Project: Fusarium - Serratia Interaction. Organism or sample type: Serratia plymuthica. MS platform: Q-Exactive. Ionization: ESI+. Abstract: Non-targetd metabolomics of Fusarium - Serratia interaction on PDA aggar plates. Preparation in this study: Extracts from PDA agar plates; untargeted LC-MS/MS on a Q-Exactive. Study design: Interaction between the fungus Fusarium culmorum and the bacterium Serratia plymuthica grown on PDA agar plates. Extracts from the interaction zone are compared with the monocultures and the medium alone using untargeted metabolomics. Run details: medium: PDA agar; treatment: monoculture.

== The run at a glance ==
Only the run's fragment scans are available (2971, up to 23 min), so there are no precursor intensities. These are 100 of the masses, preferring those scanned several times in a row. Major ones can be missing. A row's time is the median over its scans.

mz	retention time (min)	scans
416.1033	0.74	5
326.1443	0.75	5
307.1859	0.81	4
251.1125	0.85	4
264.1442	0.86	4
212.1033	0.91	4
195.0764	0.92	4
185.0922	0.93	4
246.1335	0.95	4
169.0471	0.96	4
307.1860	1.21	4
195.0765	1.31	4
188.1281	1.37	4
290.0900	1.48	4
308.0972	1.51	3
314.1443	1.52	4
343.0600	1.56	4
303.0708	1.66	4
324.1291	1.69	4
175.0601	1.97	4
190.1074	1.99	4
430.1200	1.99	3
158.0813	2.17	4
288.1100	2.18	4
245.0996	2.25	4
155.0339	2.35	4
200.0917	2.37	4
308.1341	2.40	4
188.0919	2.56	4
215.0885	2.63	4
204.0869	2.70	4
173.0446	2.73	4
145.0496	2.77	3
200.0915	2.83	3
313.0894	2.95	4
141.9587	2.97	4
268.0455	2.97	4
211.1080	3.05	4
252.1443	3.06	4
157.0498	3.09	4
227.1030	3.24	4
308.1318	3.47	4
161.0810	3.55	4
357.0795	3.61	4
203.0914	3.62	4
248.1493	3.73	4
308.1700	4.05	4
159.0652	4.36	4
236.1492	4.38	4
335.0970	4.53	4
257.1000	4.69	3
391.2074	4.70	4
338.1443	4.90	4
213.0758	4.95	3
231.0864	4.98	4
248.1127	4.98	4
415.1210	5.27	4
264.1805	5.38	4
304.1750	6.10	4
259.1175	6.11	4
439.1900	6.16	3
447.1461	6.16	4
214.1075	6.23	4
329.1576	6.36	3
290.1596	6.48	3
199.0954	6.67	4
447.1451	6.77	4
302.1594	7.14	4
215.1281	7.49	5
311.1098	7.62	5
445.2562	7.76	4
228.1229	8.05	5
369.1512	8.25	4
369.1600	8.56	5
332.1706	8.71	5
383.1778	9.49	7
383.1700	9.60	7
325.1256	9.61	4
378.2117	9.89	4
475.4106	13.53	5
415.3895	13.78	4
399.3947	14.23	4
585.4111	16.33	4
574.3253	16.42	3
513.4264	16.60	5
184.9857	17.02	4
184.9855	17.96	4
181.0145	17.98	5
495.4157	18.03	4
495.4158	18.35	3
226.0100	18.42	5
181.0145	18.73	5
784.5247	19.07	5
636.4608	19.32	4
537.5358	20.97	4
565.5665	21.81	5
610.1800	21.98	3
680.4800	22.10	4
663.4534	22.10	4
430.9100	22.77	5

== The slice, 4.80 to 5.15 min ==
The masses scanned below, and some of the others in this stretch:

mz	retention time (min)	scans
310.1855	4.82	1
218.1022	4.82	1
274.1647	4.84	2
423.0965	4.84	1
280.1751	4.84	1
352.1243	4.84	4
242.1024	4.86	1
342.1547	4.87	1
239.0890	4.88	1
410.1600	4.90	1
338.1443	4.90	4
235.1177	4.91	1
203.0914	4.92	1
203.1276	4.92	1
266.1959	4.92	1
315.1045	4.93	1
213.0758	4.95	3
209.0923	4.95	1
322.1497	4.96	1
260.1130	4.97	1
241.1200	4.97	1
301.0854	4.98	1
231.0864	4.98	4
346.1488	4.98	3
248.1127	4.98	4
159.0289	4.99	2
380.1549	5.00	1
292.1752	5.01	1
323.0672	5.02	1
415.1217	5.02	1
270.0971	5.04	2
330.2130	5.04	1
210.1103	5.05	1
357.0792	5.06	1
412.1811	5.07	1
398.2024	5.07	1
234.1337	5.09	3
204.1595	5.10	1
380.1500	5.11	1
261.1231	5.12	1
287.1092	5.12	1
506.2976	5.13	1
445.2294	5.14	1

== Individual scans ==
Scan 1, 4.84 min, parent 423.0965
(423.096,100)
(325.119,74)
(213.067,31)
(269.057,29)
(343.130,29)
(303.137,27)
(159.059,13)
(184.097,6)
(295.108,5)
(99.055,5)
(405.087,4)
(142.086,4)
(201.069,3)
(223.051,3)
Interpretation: [M+Na]+ of C13H25N2O8PS, probably S-acetylphosphopantotheine, CC(=O)SCCNC(=O)CCNC(=O)C(O)C(C)(C)COP(=O)(O)O. Likely class: Carboxylic acids and derivatives.
Ranked candidates for C13H25N2O8PS [M+Na]+:
  S-acetylphosphopantotheine, CC(=O)SCCNC(=O)CCNC(=O)C(O)C(C)(C)COP(=O)(O)O (0.74)
  other (0.26)
Peak assignments:
  m/z 423.096 C13H25N2NaO8PS+ (precursor)
  m/z 405.087 C13H23N2NaO7PS+
  m/z 343.130 C13H24N2NaO5S+
  m/z 325.119 C13H22N2NaO4S+
  m/z 295.108 C12H20N2NaO3S+
  m/z 201.069 C8H13N2O2S+
  m/z 184.097 C9H14NO3+
  m/z 159.059 C6H11N2OS+
  m/z 142.086 C7H12NO2+
  m/z 99.055 C4H7N2O+

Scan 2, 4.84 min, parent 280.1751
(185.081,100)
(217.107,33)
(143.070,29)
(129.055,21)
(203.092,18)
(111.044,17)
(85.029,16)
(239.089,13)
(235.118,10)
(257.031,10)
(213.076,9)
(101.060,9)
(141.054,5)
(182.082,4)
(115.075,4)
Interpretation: Tentative composition C12H26NO6+.
Peak assignments:
  m/z 235.118 C10H19O6+
  m/z 217.107 C10H17O5+
  m/z 203.092 C9H15O5+
  m/z 185.081 C9H13O4+
  m/z 182.082 C9H12NO3+
  m/z 143.070 C7H11O3+
  m/z 141.054 C7H9O3+
  m/z 129.055 C6H9O3+
  m/z 115.075 C6H11O2+
  m/z 111.044 C6H7O2+
  m/z 101.060 C5H9O2+
  m/z 85.029 C4H5O2+

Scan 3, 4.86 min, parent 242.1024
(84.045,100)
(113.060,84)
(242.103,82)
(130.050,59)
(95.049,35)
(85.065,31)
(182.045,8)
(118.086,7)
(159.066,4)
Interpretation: Composition C11H16NO5+; not identified further. Likely class: Carboxylic acids and derivatives.
Peak assignments:
  m/z 242.103 C11H16NO5+ (precursor)
  m/z 182.045 C8H8NO4+
  m/z 159.066 C7H11O4+
  m/z 130.050 C5H8NO3+
  m/z 118.086 C5H12NO2+
  m/z 113.060 C6H9O2+
  m/z 95.049 C6H7O+
  m/z 85.065 C5H9O+
  m/z 84.045 C4H6NO+

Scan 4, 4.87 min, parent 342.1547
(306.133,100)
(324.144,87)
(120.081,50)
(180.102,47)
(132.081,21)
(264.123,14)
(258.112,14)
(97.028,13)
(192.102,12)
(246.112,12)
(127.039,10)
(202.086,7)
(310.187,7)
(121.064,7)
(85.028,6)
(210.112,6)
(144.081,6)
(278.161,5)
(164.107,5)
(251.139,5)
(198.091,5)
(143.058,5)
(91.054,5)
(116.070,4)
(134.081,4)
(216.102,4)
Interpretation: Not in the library, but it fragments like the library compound (O=CC(NC(Cc1ccccc1)C(=O)O)C(O)C(O)C(O)CO) offset by +14.0157 = +CH2. Likely C16H23NO7, observed as [M+H]+. Treat the relationship as a lead only.
Peak assignments:
  m/z 324.144 C16H22NO6+
  m/z 306.133 C16H20NO5+
  m/z 264.123 C14H18NO4+
  m/z 258.112 C15H16NO3+
  m/z 246.112 C14H16NO3+
  m/z 216.102 C13H14NO2+
  m/z 198.091 C13H12NO+
  m/z 192.102 C11H14NO2+
  m/z 180.102 C10H14NO2+
  m/z 144.081 C10H10N+
  m/z 132.081 C9H10N+
  m/z 127.039 C6H7O3+
  m/z 121.064 C8H9O+
  m/z 120.081 C8H10N+
  m/z 97.028 C5H5O2+
  m/z 91.054 C7H7+
  m/z 85.028 C4H5O2+

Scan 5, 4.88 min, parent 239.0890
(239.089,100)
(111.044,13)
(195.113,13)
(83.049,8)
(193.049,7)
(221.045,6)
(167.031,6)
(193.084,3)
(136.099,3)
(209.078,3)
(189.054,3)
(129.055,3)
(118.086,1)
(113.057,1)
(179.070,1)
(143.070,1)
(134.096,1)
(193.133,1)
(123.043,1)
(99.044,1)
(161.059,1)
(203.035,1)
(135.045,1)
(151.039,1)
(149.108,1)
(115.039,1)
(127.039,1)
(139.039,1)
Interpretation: Composition C10H16NaO5+; not identified further. This ion alone may not settle the call.
Peak assignments:
  m/z 239.089 C10H16NaO5+ (precursor)
  m/z 209.078 C9H14NaO4+
  m/z 193.084 C9H14NaO3+
  m/z 179.070 C10H11O3+
  m/z 167.031 C6H8NaO4+
  m/z 161.059 C10H9O2+
  m/z 151.039 C8H7O3+
  m/z 143.070 C7H11O3+
  m/z 139.039 C7H7O3+
  m/z 135.045 C8H7O2+
  m/z 129.055 C6H9O3+
  m/z 127.039 C6H7O3+
  m/z 115.039 C5H7O3+
  m/z 113.057 C4H10NaO2+
  m/z 111.044 C6H7O2+
  m/z 99.044 C5H7O2+
  m/z 83.049 C5H7O+

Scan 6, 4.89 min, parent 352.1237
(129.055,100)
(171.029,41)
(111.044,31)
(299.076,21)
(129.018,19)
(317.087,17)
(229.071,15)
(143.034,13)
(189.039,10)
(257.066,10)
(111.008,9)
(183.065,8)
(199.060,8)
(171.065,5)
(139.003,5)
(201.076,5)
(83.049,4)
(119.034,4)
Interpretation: Composition C13H22NO10+; not identified further.
Peak assignments:
  m/z 317.087 C13H17O9+
  m/z 299.076 C13H15O8+
  m/z 257.066 C11H13O7+
  m/z 229.071 C10H13O6+
  m/z 201.076 C9H13O5+
  m/z 199.060 C9H11O5+
  m/z 189.039 C7H9O6+
  m/z 183.065 C9H11O4+
  m/z 171.065 C8H11O4+
  m/z 171.029 C7H7O5+
  m/z 143.034 C6H7O4+
  m/z 129.055 C6H9O3+
  m/z 129.018 C5H5O4+
  m/z 119.034 C4H7O4+
  m/z 111.044 C6H7O2+
  m/z 111.008 C5H3O3+
  m/z 83.049 C5H7O+

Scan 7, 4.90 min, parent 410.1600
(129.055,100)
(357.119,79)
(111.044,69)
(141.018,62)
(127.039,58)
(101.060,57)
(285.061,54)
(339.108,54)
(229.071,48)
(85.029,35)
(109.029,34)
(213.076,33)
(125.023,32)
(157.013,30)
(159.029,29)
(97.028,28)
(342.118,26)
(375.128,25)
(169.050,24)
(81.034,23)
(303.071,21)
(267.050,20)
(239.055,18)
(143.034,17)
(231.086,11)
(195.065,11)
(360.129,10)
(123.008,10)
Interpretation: Fragments with one fitting formula: 125.023 C6H5O3+, 111.044 C6H7O2+, 109.029 C6H5O2+, 101.060 C5H9O2+, 85.029 C4H5O2+, 81.034 C5H5O+. No formula scored well. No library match.

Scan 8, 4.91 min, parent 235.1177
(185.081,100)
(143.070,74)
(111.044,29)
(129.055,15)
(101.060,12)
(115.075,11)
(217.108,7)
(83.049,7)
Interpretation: Ion C10H19O6+, likely [M+H]+ of C10H18O6; structure open.
Peak assignments:
  m/z 217.108 C10H17O5+
  m/z 185.081 C9H13O4+
  m/z 143.070 C7H11O3+
  m/z 129.055 C6H9O3+
  m/z 115.075 C6H11O2+
  m/z 111.044 C6H7O2+
  m/z 101.060 C5H9O2+
  m/z 83.049 C5H7O+

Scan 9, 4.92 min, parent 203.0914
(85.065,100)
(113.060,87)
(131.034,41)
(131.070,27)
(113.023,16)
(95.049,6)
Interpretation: Composition C9H15O5+; not identified further.
Peak assignments:
  m/z 131.070 C6H11O3+
  m/z 131.034 C5H7O4+
  m/z 113.060 C6H9O2+
  m/z 113.023 C5H5O3+
  m/z 95.049 C6H7O+
  m/z 85.065 C5H9O+

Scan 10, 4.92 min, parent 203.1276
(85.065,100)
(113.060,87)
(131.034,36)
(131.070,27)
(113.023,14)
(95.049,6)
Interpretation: Composition C10H19O4+; not identified further.
Peak assignments:
  m/z 131.070 C6H11O3+
  m/z 131.034 C5H7O4+
  m/z 113.060 C6H9O2+
  m/z 95.049 C6H7O+
  m/z 85.065 C5H9O+

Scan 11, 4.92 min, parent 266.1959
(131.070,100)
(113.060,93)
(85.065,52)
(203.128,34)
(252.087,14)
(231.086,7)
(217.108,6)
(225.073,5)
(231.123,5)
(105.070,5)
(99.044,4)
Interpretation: Ion C12H28NO5+, likely [M+NH4]+ of C12H24O5; structure open.
Peak assignments:
  m/z 203.128 C10H19O4+
  m/z 131.070 C6H11O3+
  m/z 113.060 C6H9O2+
  m/z 105.070 C8H9+
  m/z 99.044 C5H7O2+
  m/z 85.065 C5H9O+

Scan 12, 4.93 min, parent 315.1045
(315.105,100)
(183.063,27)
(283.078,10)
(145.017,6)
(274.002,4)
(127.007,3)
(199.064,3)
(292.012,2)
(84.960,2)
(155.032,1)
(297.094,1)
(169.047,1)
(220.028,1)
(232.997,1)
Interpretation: Ion C12H20NaO8+, likely [M+Na]+ of C12H20O8; structure open.
Peak assignments:
  m/z 315.105 C12H20NaO8+ (precursor)
  m/z 297.094 C12H18NaO7+
  m/z 283.078 C11H16NaO7+
  m/z 183.063 C7H12NaO4+
  m/z 169.047 C6H10NaO4+
  m/z 155.032 C5H8NaO4+

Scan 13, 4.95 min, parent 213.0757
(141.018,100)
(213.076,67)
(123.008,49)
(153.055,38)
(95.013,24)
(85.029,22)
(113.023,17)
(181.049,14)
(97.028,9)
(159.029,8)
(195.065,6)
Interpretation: Composition C10H13O5+; not identified further.
Peak assignments:
  m/z 213.076 C10H13O5+ (precursor)
  m/z 195.065 C10H11O4+
  m/z 181.049 C9H9O4+
  m/z 159.029 C6H7O5+
  m/z 153.055 C8H9O3+
  m/z 141.018 C6H5O4+
  m/z 113.023 C5H5O3+
  m/z 97.028 C5H5O2+
  m/z 95.013 C5H3O2+
  m/z 85.029 C4H5O2+

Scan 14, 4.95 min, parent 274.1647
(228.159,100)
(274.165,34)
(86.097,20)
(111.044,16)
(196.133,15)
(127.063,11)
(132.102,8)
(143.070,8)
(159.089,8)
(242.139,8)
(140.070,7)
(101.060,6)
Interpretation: Ion C13H24NO5+, likely [M+H]+ of C13H23NO5; structure open. Likely class: Carboxylic acids and derivatives.
Peak assignments:
  m/z 274.165 C13H24NO5+ (precursor)
  m/z 242.139 C12H20NO4+
  m/z 228.159 C12H22NO3+
  m/z 196.133 C11H18NO2+
  m/z 143.070 C7H11O3+
  m/z 140.070 C7H10NO2+
  m/z 132.102 C6H14NO2+
  m/z 111.044 C6H7O2+
  m/z 101.060 C5H9O2+
  m/z 86.097 C5H12N+

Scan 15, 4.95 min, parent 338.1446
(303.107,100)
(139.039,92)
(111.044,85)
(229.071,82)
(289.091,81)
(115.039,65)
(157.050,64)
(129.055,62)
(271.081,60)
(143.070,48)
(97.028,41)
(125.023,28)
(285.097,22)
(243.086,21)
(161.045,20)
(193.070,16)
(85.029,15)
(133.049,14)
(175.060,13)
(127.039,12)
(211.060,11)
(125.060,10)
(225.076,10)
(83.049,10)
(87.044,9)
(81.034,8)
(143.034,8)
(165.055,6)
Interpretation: Ion C13H24NO9+, likely [M+NH4]+ of C13H20O9; structure open.
Peak assignments:
  m/z 303.107 C13H19O8+
  m/z 289.091 C12H17O8+
  m/z 285.097 C13H17O7+
  m/z 271.081 C12H15O7+
  m/z 243.086 C11H15O6+
  m/z 229.071 C10H13O6+
  m/z 225.076 C11H13O5+
  m/z 211.060 C10H11O5+
  m/z 193.070 C7H13O6+
  m/z 175.060 C7H11O5+
  m/z 165.055 C9H9O3+
  m/z 161.045 C6H9O5+
  m/z 157.050 C7H9O4+
  m/z 143.070 C7H11O3+
  m/z 143.034 C6H7O4+
  m/z 139.039 C7H7O3+
  m/z 133.049 C5H9O4+
  m/z 129.055 C6H9O3+
  m/z 127.039 C6H7O3+
  m/z 125.060 C7H9O2+
  m/z 125.023 C6H5O3+
  m/z 115.039 C5H7O3+
  m/z 111.044 C6H7O2+
  m/z 97.028 C5H5O2+
  m/z 87.044 C4H7O2+
  m/z 85.029 C4H5O2+
  m/z 83.049 C5H7O+
  m/z 81.034 C5H5O+

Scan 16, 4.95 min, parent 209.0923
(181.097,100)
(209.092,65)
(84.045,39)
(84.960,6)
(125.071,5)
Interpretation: [M+H-H2O]+ of C10H14N2O4; a weak lead is Cyclo(Pro-Glu), O=C(O)CCC1NC(=O)C2CCCN2C1=O or something close to it. Likely class: Carboxylic acids and derivatives.
Peak assignments:
  m/z 209.092 C10H13N2O3+ (precursor)
  m/z 181.097 C9H13N2O2+
  m/z 125.071 C6H9N2O+
  m/z 84.045 C4H6NO+

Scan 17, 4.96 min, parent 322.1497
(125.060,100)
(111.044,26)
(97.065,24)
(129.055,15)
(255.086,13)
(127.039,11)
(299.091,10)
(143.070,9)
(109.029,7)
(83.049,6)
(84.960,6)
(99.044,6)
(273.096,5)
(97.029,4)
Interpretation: Ion C13H24NO8+, likely [M+NH4]+ of C13H20O8; structure open.
Peak assignments:
  m/z 273.096 C12H17O7+
  m/z 255.086 C12H15O6+
  m/z 143.070 C7H11O3+
  m/z 129.055 C6H9O3+
  m/z 127.039 C6H7O3+
  m/z 125.060 C7H9O2+
  m/z 111.044 C6H7O2+
  m/z 109.029 C6H5O2+
  m/z 99.044 C5H7O2+
  m/z 97.065 C6H9O+
  m/z 97.029 C5H5O2+
  m/z 83.049 C5H7O+

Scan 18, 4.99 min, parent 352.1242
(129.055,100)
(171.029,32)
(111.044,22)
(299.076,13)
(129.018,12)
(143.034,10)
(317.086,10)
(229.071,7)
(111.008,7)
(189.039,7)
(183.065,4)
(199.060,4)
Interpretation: Composition C13H22NO10+; not identified further.
Peak assignments:
  m/z 317.086 C13H17O9+
  m/z 299.076 C13H15O8+
  m/z 229.071 C10H13O6+
  m/z 199.060 C9H11O5+
  m/z 189.039 C7H9O6+
  m/z 183.065 C9H11O4+
  m/z 171.029 C7H7O5+
  m/z 143.034 C6H7O4+
  m/z 129.055 C6H9O3+
  m/z 129.018 C5H5O4+
  m/z 111.044 C6H7O2+
  m/z 111.008 C5H3O3+

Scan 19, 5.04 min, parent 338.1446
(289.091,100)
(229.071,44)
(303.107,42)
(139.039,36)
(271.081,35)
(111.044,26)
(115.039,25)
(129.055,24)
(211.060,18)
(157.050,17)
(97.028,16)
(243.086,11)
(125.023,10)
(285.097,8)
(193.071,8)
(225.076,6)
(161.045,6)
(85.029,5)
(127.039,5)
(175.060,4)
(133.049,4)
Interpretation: Ion C13H24NO9+, likely [M+NH4]+ of C13H20O9; structure open.
Peak assignments:
  m/z 303.107 C13H19O8+
  m/z 289.091 C12H17O8+
  m/z 285.097 C13H17O7+
  m/z 271.081 C12H15O7+
  m/z 243.086 C11H15O6+
  m/z 229.071 C10H13O6+
  m/z 225.076 C11H13O5+
  m/z 211.060 C10H11O5+
  m/z 193.071 C7H13O6+
  m/z 175.060 C7H11O5+
  m/z 161.045 C6H9O5+
  m/z 157.050 C7H9O4+
  m/z 139.039 C7H7O3+
  m/z 133.049 C5H9O4+
  m/z 129.055 C6H9O3+
  m/z 127.039 C6H7O3+
  m/z 125.023 C6H5O3+
  m/z 115.039 C5H7O3+
  m/z 111.044 C6H7O2+
  m/z 97.028 C5H5O2+
  m/z 85.029 C4H5O2+

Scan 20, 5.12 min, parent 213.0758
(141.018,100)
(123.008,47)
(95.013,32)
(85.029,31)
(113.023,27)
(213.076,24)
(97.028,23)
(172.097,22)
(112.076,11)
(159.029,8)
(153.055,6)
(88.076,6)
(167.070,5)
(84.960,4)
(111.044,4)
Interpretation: Composition C10H13O5+; not identified further.
Peak assignments:
  m/z 213.076 C10H13O5+ (precursor)
  m/z 167.070 C9H11O3+
  m/z 159.029 C6H7O5+
  m/z 153.055 C8H9O3+
  m/z 141.018 C6H5O4+
  m/z 113.023 C5H5O3+
  m/z 111.044 C6H7O2+
  m/z 97.028 C5H5O2+
  m/z 95.013 C5H3O2+
  m/z 85.029 C4H5O2+

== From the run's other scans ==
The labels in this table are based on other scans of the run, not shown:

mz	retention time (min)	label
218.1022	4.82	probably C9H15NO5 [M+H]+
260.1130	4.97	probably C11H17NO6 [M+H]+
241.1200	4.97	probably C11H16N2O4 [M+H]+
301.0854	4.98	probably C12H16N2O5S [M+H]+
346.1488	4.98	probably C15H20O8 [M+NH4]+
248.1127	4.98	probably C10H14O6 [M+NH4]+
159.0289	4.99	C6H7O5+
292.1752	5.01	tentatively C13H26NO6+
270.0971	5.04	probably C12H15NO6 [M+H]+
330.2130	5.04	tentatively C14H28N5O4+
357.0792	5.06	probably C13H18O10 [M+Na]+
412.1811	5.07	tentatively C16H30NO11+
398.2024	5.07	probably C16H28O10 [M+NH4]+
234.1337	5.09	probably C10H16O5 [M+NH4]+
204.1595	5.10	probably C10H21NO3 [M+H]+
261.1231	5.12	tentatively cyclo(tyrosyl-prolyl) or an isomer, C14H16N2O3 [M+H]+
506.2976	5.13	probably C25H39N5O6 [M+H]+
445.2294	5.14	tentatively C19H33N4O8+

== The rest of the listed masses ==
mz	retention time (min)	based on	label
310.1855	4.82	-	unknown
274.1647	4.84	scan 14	probably C13H23NO5 [M+H]+
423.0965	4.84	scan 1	likely S-acetylphosphopantotheine, C13H25N2O8PS [M+Na]+
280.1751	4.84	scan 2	tentatively C12H26NO6+
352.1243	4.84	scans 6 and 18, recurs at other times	C13H22NO10+ (perhaps background, or a peak's tail)
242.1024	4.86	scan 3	C11H16NO5+
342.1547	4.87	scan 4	probably C16H23NO7 [M+H]+
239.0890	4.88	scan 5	probably C10H16NaO5+
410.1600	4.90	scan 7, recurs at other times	unknown (perhaps background, or a peak's tail)
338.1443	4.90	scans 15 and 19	probably C13H20O9 [M+NH4]+
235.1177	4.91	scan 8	probably C10H18O6 [M+H]+
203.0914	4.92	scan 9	C9H15O5+
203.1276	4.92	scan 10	C10H19O4+
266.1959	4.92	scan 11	probably C12H24O5 [M+NH4]+
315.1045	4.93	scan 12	probably C12H20O8 [M+Na]+
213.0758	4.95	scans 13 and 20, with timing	probably [M+H-H2O]+ of the molecule that gives 248.1127 (C10H14O6)
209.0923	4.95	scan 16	tentatively Cyclo(Pro-Glu) or an isomer, C10H14N2O4 [M+H-H2O]+
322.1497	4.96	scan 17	probably C13H20O8 [M+NH4]+
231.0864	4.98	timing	probably [M+H]+ of the molecule that gives 248.1127 (C10H14O6)
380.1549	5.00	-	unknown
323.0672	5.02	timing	probably [M+Na]+ of the molecule that gives 301.0854 (C12H16N2O5S)
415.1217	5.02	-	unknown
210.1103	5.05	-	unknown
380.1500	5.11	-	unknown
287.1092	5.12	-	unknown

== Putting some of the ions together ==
- At 4.98 min, 2 masses probably come from one molecule, C12H16N2O5S: 301.0854 [M+H]+ and 323.0672 [M+Na]+.
- At 4.98 min, 3 masses probably come from one molecule, C10H14O6: 248.1127 [M+NH4]+, 231.0864 [M+H]+ and 213.0758 [M+H-H2O]+.